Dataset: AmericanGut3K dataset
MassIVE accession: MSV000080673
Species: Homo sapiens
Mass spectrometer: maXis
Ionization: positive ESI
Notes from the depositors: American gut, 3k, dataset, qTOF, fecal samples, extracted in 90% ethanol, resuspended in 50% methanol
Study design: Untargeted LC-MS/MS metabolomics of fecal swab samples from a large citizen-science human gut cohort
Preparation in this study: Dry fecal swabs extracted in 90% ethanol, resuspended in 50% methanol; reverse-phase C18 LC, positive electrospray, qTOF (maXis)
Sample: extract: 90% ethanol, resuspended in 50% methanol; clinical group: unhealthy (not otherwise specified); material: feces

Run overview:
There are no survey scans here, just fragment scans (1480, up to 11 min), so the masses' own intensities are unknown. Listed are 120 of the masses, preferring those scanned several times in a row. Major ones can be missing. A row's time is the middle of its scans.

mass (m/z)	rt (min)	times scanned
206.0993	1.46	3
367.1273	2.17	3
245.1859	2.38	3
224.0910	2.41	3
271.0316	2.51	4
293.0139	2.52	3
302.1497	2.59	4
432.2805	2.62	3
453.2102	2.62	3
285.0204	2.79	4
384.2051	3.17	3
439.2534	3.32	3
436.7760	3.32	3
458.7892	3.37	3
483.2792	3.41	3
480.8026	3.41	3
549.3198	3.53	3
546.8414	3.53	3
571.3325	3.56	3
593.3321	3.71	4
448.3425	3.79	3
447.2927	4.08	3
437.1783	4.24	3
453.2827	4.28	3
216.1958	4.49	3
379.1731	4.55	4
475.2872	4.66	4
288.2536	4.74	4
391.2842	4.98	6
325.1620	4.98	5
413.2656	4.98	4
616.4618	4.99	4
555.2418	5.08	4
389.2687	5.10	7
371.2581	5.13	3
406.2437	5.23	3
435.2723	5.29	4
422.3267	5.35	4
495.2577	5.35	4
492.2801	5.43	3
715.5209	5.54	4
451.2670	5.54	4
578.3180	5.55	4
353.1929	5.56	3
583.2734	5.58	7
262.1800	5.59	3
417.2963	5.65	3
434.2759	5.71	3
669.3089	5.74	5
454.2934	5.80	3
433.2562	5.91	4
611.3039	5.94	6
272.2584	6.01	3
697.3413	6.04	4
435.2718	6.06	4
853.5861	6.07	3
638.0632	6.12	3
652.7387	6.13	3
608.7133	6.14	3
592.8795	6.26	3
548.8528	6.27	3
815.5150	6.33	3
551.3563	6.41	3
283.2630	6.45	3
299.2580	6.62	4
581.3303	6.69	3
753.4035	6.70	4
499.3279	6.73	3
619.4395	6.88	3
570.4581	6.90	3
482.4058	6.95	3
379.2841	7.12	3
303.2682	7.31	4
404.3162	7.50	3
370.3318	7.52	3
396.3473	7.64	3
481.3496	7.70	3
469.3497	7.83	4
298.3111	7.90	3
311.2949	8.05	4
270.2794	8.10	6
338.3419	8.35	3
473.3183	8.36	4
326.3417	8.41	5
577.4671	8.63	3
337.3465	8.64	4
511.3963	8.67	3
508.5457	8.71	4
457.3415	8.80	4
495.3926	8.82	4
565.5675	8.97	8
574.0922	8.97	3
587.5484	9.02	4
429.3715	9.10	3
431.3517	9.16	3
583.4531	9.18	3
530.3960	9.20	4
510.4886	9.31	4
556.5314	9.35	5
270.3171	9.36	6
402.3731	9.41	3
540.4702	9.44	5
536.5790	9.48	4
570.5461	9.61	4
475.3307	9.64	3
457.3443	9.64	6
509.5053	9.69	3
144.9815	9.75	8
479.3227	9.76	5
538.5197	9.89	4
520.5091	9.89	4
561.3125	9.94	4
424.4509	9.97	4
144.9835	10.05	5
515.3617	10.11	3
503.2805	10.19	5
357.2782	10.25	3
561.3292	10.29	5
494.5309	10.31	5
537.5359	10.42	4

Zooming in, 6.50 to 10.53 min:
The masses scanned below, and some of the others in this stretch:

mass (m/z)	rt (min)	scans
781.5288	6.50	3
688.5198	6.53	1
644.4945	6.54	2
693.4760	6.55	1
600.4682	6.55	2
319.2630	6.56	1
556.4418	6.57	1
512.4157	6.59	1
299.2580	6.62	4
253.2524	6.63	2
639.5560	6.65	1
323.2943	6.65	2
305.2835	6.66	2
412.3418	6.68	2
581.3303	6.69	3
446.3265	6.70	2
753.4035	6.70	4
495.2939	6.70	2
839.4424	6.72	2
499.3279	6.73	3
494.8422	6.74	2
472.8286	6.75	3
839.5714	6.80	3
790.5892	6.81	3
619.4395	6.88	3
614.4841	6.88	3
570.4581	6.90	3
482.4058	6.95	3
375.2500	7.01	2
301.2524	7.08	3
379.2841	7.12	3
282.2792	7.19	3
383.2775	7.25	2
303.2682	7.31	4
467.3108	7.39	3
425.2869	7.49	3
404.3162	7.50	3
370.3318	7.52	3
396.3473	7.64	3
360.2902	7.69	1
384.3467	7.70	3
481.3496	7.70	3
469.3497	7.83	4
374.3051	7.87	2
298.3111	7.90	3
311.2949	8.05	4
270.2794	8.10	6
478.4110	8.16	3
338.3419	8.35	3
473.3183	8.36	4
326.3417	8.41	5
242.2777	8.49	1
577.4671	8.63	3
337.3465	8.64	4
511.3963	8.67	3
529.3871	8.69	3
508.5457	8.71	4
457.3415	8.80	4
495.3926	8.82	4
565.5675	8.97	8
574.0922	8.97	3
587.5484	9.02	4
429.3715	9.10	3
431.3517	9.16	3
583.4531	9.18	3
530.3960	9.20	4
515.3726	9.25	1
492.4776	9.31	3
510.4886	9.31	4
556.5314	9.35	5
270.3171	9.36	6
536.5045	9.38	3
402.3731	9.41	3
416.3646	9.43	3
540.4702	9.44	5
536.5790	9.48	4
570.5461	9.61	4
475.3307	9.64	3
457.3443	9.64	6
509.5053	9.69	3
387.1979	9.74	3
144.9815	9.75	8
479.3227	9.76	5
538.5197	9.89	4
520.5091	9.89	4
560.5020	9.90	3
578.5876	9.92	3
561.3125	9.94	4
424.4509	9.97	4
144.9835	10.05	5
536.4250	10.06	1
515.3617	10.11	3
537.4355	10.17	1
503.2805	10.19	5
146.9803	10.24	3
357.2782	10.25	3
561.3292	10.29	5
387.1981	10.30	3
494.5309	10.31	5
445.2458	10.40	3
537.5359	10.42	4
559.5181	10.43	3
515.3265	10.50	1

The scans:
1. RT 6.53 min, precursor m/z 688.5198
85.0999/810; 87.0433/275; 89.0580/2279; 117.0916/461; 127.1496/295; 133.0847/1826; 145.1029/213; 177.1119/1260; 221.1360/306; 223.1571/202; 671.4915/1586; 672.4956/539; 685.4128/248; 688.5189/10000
Ion C34H74NO12+, likely [M+NH4]+ of C34H70O12; structure open. This scan alone may not settle the call.
Candidates for C34H70O12 [M+NH4]+, with the chance of each: CCCCCCCCCCCCOCCOCCOCCOCCOCCOCCOCCOCCOCCOCCOCCO (0.31) | CCCCCCOCCOCCOCCOCCOCCOCCOCCOCCOCCOCCOCCOCCCCCC (0.08) | CCCCCCCCCOCCOCCOCCOCCOCCOCCOCCOCCOCCOCCOCCOCCC (0.04) | CCCCCCCOCCOCCOCCOCCOCCOCCOCCOCCOCCOCCOCCOCCCCC (0.03) | something else (0.54)
Peak assignments: 688.5189 = C34H74NO12+ precursor | 671.4915 = C34H71O12+ (NH3 lost) | 177.1119 = C8H17O4+ | 133.0847 = C6H13O3+ | 117.0916 = C6H13O2+ | 87.0433 = C4H7O2+

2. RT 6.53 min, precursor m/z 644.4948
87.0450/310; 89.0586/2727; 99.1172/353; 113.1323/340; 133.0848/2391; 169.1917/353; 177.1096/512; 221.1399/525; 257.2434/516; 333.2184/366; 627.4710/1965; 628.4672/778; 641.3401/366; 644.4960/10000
Tentatively CCCCCCCCCCCCOCCOCCOCCOCCOCCOCCOCCOCCOCCOCCO or a related isomer (C32H66O11, [M+NH4]+). This scan alone may not settle the call.
Peak assignments: 644.4960 = C32H70NO11+ precursor | 333.2184 = C24H29O+ | 221.1399 = C13H19NO2+• | 133.0848 = C6H13O3+ | 113.1323 = C8H17+ | 99.1172 = C7H15+ | 89.0586 = C4H9O2+

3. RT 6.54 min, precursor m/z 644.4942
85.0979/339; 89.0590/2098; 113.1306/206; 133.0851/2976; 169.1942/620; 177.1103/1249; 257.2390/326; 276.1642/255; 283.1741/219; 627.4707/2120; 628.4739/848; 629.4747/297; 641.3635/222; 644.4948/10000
Ion formula probably C32H70NO11+. This scan alone may not settle the call.
Candidates for C32H66O11 [M+NH4]+, with the chance of each: CCCCCCCCCCCCOCCOCCOCCOCCOCCOCCOCCOCCOCCOCCO (0.32) | something else (0.68)
Peak assignments: 644.4948 = C32H70NO11+ precursor | 283.1741 = C12H27O7+ | 169.1942 = C12H25+ | 133.0851 = C6H13O3+ | 89.0590 = C4H9O2+

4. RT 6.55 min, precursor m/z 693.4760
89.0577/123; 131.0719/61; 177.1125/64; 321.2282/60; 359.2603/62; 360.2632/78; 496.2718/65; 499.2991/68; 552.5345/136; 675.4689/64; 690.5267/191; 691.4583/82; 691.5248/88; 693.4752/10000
Comes out with scan 1, and together they fit one molecule, C34H70O12, as [M+NH4]+ there and [M+Na]+ here. Going by this scan only: Ion formula probably C36H69O12+. This scan alone may not settle the call.

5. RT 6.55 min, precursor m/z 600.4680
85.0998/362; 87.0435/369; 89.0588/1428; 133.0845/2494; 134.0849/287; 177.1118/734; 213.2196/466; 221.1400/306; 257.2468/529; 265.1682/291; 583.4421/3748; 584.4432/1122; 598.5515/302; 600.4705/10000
[M+NH4]+ of C30H62O10; probably Polidocanol, CCCCCCCCCCCCOCCOCCOCCOCCOCCOCCOCCOCCOCCO or a near isomer.
Candidates for C30H62O10 [M+NH4]+, with the chance of each: Polidocanol, CCCCCCCCCCCCOCCOCCOCCOCCOCCOCCOCCOCCOCCO (0.37) | something else (0.63)
Peak assignments: 600.4705 = C30H66NO10+ precursor | 583.4421 = C30H63O10+ (NH3 lost) | 257.2468 = C16H33O2+ | 213.2196 = C14H29O+ | 177.1118 = C8H17O4+ | 89.0588 = C4H9O2+ | 87.0435 = C4H7O2+

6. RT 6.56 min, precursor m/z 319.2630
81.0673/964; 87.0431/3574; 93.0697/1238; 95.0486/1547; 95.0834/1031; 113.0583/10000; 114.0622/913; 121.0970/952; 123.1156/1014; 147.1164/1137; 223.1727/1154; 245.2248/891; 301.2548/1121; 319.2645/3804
Composition C21H35O2+; not identified further. This scan alone may not settle the call.

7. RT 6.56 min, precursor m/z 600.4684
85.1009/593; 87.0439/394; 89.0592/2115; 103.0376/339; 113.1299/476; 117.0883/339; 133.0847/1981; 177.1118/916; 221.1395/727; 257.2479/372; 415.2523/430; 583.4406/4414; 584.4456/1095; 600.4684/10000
Tentatively Polidocanol, CCCCCCCCCCCCOCCOCCOCCOCCOCCOCCOCCOCCOCCO or a related isomer (C30H62O10, [M+NH4]+).
Peak assignments: 600.4684 = C30H66NO10+ precursor | 583.4406 = C30H63O10+ (NH3 lost) | 415.2523 = C18H39O10+ | 257.2479 = C16H33O2+ | 221.1395 = C13H19NO2+• | 177.1118 = C8H17O4+ | 133.0847 = C6H13O3+ | 89.0592 = C4H9O2+ | 87.0439 = C4H7O2+ | 85.1009 = C6H13+

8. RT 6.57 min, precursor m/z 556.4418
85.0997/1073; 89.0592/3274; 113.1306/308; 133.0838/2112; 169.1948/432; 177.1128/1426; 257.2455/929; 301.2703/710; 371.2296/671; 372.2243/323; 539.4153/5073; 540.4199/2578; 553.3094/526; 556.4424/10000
Ion C28H62NO9+, likely [M+NH4]+ of C28H58O9; structure open. This scan alone may not settle the call.
Candidates for C28H58O9 [M+NH4]+, with the chance of each: Octaethylene glycol monododecyl ether, CCCCCCCCCCCCOCCOCCOCCOCCOCCOCCOCCOCCO (0.38) | something else (0.62)
Peak assignments: 556.4424 = C28H62NO9+ precursor | 539.4153 = C28H59O9+ (NH3 lost) | 372.2243 = C15H34NO9+ | 257.2455 = C16H33O2+ | 177.1128 = C8H17O4+ | 169.1948 = C12H25+ | 89.0592 = C4H9O2+

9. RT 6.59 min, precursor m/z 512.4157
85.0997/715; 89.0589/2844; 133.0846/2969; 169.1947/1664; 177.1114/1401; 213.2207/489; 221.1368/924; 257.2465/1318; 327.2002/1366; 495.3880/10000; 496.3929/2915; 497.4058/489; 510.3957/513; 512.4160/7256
Tentatively Dodecylheptaglycol, CCCCCCCCCCCCOCCOCCOCCOCCOCCOCCOCCO or a related isomer (C26H54O8, [M+NH4]+).
Peak assignments: 512.4160 = C26H58NO8+ precursor | 495.3880 = C26H55O8+ (NH3 lost) | 327.2002 = C14H31O8+ | 257.2465 = C16H33O2+ | 221.1368 = C10H21O5+ | 213.2207 = C14H29O+ | 177.1114 = C8H17O4+ | 169.1947 = C12H25+ | 89.0589 = C4H9O2+

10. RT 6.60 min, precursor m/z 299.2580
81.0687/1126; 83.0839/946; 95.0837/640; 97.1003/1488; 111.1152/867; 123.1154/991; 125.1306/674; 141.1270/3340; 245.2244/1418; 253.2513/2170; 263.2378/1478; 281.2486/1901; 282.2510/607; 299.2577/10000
Ion C18H35O3+, likely [M+H]+ of C18H34O3; structure open.
Candidates for C18H34O3 [M+H]+, with the chance of each: 10-Oxooctadecanoic acid, CCCCCCCCC(=O)CCCCCCCCC(=O)O (0.26) | FA 18:1+1O, CCCCCCCCC1OC1CCCCCCCC(=O)O (0.05) | something else (0.69)
Peak assignments: 299.2577 = C18H35O3+ precursor | 281.2486 = C18H33O2+ (H2O lost) | 263.2378 = C18H31O+ (2 H2O lost) | 253.2513 = C17H33O+ (CH2O2 lost) | 245.2244 = C18H29+ (3 H2O lost) | 141.1270 = C9H17O+ | 97.1003 = C7H13+ | 81.0687 = C6H9+

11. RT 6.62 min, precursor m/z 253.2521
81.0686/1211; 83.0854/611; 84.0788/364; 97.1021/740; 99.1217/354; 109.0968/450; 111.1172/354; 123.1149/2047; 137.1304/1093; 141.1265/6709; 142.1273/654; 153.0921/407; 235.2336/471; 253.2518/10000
Composition C17H33O+; not identified further. This scan alone may not settle the call.
Candidates for C17H32O [M+H]+, with the chance of each: 4-(4-pentylcyclohexyl)cyclohexan-1-ol, CCCCCC1CCC(C2CCC(O)CC2)CC1 (0.14) | something else (0.86)
Peak assignments: 253.2518 = C17H33O+ precursor | 141.1265 = C9H17O+ | 111.1172 = C8H15+ | 83.0854 = C6H11+

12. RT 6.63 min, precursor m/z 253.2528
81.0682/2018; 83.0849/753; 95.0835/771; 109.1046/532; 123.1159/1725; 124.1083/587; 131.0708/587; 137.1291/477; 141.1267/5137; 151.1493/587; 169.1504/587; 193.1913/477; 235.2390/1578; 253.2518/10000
Composition C17H33O+; not identified further. This scan alone may not settle the call.
Candidates for C17H32O [M+H]+, with the chance of each: 4-(4-pentylcyclohexyl)cyclohexan-1-ol, CCCCCC1CCC(C2CCC(O)CC2)CC1 (0.14) | something else (0.86)
Peak assignments: 253.2518 = C17H33O+ precursor | 141.1267 = C9H17O+ | 123.1159 = C9H15+ | 83.0849 = C6H11+

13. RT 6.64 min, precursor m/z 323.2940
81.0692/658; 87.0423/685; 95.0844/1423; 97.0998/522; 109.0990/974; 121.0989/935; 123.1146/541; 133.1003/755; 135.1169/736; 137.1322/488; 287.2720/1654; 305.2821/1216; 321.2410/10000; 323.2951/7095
Composition C21H39O2+; not identified further. This scan alone may not settle the call.

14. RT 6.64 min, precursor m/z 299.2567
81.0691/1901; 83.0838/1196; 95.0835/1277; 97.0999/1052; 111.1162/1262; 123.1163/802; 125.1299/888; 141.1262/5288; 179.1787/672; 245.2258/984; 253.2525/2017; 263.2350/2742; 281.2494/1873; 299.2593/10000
Ion C18H35O3+, likely [M+H]+ of C18H34O3; structure open.
Candidates for C18H34O3 [M+H]+, with the chance of each: 10-Oxooctadecanoic acid, CCCCCCCCC(=O)CCCCCCCCC(=O)O (0.26) | FA 18:1+1O, CCCCCCCCC1OC1CCCCCCCC(=O)O (0.05) | something else (0.69)
Peak assignments: 299.2593 = C18H35O3+ precursor | 263.2350 = C18H31O+ (2 H2O lost) | 253.2525 = C17H33O+ (CH2O2 lost) | 245.2258 = C18H29+ (3 H2O lost) | 179.1787 = C13H23+ | 141.1262 = C9H17O+ | 123.1163 = C9H15+ | 111.1162 = C8H15+ | 97.0999 = C7H13+ | 81.0691 = C6H9+

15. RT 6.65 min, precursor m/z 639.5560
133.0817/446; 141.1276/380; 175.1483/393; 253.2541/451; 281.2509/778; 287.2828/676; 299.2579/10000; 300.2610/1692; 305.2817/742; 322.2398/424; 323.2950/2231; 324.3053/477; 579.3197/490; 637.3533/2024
Ion formula probably C39H75O6+.
Peak assignments: 323.2950 = C21H39O2+ | 305.2817 = C21H37O+ | 299.2579 = C18H35O3+

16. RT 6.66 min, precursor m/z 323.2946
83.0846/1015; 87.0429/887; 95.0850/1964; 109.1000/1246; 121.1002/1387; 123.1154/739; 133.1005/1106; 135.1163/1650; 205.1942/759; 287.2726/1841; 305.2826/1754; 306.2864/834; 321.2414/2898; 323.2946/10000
Composition C21H39O2+; not identified further.
Peak assignments: 323.2946 = C21H39O2+ precursor | 305.2826 = C21H37O+ (H2O lost) | 287.2726 = C21H35+ (2 H2O lost) | 205.1942 = C15H25+ | 135.1163 = C10H15+ | 133.1005 = C10H13+ | 121.1002 = C9H13+ | 109.1000 = C8H13+ | 95.0850 = C7H11+ | 87.0429 = C4H7O2+ | 83.0846 = C6H11+

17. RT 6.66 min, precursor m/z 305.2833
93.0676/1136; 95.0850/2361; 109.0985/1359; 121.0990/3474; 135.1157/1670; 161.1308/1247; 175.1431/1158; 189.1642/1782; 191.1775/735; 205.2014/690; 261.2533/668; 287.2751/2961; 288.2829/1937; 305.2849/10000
Composition C21H37O+; not identified further. This scan alone may not settle the call.

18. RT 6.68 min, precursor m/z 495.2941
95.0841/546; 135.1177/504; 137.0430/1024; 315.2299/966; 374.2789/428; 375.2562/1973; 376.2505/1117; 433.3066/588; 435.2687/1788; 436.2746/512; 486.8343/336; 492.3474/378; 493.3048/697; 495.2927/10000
Ion formula probably C25H44NaO8+. This scan alone may not settle the call.

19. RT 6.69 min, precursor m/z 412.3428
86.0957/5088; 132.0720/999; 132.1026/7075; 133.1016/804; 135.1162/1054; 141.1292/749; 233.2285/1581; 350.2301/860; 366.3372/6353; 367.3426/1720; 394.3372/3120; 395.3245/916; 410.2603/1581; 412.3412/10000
Composition C24H46NO4+; not identified further. This scan alone may not settle the call.
Peak assignments: 412.3412 = C24H46NO4+ precursor | 366.3372 = C23H44NO2+ (CH2O2 lost) | 135.1162 = C10H15+ | 133.1016 = C10H13+ | 132.1026 = C6H14NO2+ | 86.0957 = C5H12N+

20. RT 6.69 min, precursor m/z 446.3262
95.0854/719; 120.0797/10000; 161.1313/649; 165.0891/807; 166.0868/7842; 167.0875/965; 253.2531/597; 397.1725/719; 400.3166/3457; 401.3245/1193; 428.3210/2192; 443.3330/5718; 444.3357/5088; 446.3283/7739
Composition C27H44NO4+; not identified further. This scan alone may not settle the call.
Peak assignments: 446.3283 = C27H44NO4+ precursor | 253.2531 = C17H33O+ | 166.0868 = C9H12NO2+ | 161.1313 = C12H17+ | 120.0797 = C8H10N+ | 95.0854 = C7H11+

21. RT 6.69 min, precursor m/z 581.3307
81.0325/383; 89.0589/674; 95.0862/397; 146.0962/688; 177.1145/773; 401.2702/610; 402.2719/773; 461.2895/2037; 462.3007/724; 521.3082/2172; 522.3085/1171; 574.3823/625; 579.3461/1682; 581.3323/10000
Ion formula probably C31H49O10+. This scan alone may not settle the call.

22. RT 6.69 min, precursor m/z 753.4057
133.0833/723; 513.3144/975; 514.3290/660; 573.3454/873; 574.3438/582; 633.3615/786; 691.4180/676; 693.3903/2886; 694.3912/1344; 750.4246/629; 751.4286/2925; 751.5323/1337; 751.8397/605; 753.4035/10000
Unassigned.

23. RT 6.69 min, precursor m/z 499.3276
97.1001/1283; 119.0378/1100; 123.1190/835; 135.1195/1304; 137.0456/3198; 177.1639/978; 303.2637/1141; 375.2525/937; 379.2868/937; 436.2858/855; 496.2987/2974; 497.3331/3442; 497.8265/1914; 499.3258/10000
By mass alone: 97.1001 C7H13+.

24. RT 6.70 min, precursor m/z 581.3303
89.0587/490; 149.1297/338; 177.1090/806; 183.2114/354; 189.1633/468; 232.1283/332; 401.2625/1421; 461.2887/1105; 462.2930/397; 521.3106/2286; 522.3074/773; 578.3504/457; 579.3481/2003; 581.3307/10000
Ion formula probably C31H49O10+. This scan alone may not settle the call.

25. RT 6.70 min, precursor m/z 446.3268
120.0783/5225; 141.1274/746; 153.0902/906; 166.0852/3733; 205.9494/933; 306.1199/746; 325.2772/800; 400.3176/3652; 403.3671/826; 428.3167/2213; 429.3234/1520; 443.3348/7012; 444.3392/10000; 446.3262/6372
Composition C27H44NO4+; not identified further.

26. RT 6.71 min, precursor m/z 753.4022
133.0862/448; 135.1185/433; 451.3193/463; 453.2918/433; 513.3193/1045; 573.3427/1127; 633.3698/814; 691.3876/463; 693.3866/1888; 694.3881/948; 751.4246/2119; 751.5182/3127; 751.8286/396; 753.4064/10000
By mass alone: 133.0862 C6H13O3+.

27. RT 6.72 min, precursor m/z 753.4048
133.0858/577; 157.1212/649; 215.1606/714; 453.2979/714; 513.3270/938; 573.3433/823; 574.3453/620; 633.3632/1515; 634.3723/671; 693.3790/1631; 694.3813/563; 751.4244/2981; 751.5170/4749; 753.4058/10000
Neutral losses: C2H4O2 to 693.3790, C6H12O6 to 573.3433.

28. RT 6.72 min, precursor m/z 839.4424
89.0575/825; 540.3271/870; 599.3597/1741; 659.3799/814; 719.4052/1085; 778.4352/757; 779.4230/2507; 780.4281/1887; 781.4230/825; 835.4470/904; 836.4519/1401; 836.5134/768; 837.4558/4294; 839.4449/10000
Neutral losses: C2H4O2 to 779.4230, C6H12O6 to 659.3799.

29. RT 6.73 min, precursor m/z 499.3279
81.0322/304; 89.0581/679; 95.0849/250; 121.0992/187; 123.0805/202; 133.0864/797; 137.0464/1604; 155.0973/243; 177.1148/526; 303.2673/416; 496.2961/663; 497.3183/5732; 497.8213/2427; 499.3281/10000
Ion formula probably C28H43N4O4+. This spectrum alone may not be enough to confirm it.

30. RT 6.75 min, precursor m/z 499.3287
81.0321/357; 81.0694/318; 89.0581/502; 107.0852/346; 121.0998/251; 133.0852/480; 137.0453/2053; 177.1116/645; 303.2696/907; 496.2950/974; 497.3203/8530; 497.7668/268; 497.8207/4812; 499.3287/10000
Ion formula probably C28H43N4O4+. This spectrum alone may not be enough to confirm it.

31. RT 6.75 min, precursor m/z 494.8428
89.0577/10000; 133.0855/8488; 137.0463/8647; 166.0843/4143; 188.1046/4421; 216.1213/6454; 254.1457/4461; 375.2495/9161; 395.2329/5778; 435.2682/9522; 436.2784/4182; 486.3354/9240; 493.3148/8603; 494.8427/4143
No confident match or formula.

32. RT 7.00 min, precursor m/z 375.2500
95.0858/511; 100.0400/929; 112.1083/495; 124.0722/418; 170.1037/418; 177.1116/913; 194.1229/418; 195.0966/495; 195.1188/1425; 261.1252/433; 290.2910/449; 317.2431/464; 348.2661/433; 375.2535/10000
By mass alone: 100.0400 C4H6NO2+, 95.0858 C7H11+.

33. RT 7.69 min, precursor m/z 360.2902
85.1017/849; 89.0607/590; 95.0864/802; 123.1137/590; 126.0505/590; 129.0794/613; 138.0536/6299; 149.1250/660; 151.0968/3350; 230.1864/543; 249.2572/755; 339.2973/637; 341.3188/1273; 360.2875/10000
Ion formula probably C23H38NO2+.
Peak assignments: 360.2875 = C23H38NO2+ precursor | 249.2572 = C18H33+ | 138.0536 = C7H8NO2+ | 85.1017 = C6H13+

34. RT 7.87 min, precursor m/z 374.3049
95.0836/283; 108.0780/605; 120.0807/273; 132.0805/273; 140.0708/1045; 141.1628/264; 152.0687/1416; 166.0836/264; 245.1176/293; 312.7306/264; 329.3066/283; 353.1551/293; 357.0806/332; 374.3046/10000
Ion formula probably C24H40NO2+. This scan alone may not settle the call.

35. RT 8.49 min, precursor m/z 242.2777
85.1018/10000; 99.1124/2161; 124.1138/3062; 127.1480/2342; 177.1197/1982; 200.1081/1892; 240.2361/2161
Not annotated.

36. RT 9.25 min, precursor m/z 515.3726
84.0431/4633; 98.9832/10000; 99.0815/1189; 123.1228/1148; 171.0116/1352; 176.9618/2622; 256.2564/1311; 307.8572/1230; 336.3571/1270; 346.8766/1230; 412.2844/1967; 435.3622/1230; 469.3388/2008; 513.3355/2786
Unknown.

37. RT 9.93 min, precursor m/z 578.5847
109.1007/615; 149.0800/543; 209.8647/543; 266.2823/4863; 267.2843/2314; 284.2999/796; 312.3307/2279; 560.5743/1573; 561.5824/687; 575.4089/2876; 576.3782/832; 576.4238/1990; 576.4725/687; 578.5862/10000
Ion formula probably C38H76NO2+.

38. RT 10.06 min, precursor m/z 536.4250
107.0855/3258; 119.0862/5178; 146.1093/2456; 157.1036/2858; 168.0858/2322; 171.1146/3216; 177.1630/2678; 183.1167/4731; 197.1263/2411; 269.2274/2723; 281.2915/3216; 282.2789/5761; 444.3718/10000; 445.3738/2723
By mass alone: 119.0862 C9H11+, 107.0855 C8H11+.

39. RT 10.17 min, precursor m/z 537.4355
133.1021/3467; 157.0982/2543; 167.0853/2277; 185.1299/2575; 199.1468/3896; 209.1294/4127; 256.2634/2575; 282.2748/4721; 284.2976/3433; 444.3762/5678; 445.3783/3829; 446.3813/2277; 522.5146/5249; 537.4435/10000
No annotation.

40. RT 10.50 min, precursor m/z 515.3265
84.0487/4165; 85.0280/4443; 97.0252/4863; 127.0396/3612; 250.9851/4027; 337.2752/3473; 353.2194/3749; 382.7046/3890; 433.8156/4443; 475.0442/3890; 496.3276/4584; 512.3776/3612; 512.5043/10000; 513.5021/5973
By mass alone: 127.0396 C6H7O3+, 85.0280 C4H5O2+.

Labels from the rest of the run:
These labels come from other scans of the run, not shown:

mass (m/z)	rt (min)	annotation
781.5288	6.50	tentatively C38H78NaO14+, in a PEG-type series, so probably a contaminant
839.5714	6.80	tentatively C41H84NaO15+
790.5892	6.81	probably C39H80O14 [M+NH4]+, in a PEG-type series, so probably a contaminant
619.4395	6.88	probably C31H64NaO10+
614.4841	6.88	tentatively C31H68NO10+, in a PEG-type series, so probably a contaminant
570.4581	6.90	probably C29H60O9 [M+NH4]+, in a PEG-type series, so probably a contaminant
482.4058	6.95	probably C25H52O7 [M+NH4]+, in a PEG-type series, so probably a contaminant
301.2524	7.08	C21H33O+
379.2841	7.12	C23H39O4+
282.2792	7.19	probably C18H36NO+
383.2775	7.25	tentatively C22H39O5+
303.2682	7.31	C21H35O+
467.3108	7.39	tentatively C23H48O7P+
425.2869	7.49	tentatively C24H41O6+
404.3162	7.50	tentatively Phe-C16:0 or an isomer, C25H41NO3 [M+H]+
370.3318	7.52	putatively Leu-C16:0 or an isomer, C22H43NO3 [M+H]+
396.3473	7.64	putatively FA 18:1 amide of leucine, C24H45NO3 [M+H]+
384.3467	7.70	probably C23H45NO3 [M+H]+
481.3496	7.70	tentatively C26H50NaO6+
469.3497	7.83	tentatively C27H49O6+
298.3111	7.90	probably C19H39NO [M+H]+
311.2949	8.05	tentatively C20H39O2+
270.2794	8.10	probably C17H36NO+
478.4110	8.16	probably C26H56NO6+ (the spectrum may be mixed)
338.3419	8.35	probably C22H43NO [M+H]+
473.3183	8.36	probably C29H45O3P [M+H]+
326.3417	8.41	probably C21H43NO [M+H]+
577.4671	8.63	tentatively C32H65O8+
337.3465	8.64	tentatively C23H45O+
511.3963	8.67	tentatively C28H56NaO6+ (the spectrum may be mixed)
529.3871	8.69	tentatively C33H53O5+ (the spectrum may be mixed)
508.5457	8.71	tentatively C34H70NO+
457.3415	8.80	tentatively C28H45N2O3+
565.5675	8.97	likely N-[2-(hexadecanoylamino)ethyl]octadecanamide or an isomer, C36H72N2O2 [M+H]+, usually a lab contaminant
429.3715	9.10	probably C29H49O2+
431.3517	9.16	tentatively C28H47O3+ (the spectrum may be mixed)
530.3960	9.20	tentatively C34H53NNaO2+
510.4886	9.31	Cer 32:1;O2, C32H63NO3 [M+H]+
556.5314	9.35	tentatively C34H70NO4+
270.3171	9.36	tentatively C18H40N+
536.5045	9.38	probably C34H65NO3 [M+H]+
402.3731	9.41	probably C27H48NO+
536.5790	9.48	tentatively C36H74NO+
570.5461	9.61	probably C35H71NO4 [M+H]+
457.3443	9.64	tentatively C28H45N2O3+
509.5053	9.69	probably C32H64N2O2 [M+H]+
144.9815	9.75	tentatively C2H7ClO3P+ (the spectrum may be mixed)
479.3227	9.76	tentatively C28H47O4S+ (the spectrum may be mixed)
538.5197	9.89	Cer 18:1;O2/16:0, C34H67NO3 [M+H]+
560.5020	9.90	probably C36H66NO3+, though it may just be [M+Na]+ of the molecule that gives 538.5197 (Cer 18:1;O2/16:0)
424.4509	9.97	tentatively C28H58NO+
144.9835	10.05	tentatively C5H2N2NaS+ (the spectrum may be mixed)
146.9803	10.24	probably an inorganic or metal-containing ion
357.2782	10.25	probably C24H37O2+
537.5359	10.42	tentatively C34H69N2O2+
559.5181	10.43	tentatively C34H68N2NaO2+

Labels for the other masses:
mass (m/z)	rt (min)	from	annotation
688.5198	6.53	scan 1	probably C34H70O12 [M+NH4]+, in a PEG-type series, so probably a contaminant
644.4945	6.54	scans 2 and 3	tentatively CCCCCCCCCCCCOCCOCCOCCOCCOCCOCCOCCOCCOCCOCCO or an isomer, C32H66O11 [M+NH4]+, usually a lab contaminant
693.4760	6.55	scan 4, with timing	tentatively C36H69O12+, though it may just be [M+Na]+ of the molecule that gives 688.5198 (C34H70O12)
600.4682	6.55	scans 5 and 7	likely Polidocanol or an isomer, C30H62O10 [M+NH4]+, usually a lab contaminant
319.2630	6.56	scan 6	probably C21H35O2+
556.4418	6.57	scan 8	probably C28H58O9 [M+NH4]+, in a PEG-type series, so probably a contaminant
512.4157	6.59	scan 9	tentatively Dodecylheptaglycol or an isomer, C26H54O8 [M+NH4]+, usually a lab contaminant
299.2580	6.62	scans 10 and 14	probably C18H34O3 [M+H]+
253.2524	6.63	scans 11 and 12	probably C17H33O+
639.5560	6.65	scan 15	tentatively C39H75O6+
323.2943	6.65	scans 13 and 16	probably C21H39O2+
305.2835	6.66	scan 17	probably C21H37O+
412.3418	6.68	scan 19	probably C24H46NO4+
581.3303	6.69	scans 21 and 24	tentatively C31H49O10+
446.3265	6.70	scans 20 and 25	probably C27H44NO4+
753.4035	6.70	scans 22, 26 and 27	unknown
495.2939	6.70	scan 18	tentatively C25H44NaO8+
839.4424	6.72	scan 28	unknown
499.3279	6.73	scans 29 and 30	tentatively C28H43N4O4+
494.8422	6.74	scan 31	unknown
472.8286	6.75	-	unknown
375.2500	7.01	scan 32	unknown
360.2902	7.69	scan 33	tentatively C23H38NO2+
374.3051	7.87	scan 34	tentatively C24H40NO2+
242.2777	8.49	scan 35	unknown
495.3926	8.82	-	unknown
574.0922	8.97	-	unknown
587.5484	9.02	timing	probably [M+Na]+ of the molecule that gives 565.5675 (likely N-[2-(hexadecanoylamino)ethyl]octadecanamide or an isomer), usually a lab contaminant
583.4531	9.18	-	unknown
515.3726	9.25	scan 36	unknown
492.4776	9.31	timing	probably [M+H-H2O]+ of the molecule that gives 510.4886 (Cer 32:1;O2)
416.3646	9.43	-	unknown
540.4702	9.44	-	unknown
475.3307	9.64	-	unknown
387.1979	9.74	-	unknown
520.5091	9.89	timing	probably [M+H-H2O]+ of the molecule that gives 538.5197 (Cer 18:1;O2/16:0)
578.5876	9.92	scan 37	tentatively C38H76NO2+
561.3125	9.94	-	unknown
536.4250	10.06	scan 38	unknown
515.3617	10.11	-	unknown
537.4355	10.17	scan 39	unknown
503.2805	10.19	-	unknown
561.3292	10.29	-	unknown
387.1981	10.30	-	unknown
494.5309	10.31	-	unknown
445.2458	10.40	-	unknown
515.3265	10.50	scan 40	unknown

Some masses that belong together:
- At 8.97 min, 2 masses probably come from one molecule, likely N-[2-(hexadecanoylamino)ethyl]octadecanamide or an isomer (C36H72N2O2), usually a lab contaminant: 565.5675 [M+H]+ and 587.5484 [M+Na]+.
- At 9.31 min, 2 masses probably come from one molecule, Cer 32:1;O2 (C32H63NO3): 510.4886 [M+H]+ and 492.4776 [M+H-H2O]+.
- At 9.89 min, 2 masses probably come from one molecule, Cer 18:1;O2/16:0 (C34H67NO3): 538.5197 [M+H]+ and 520.5091 [M+H-H2O]+.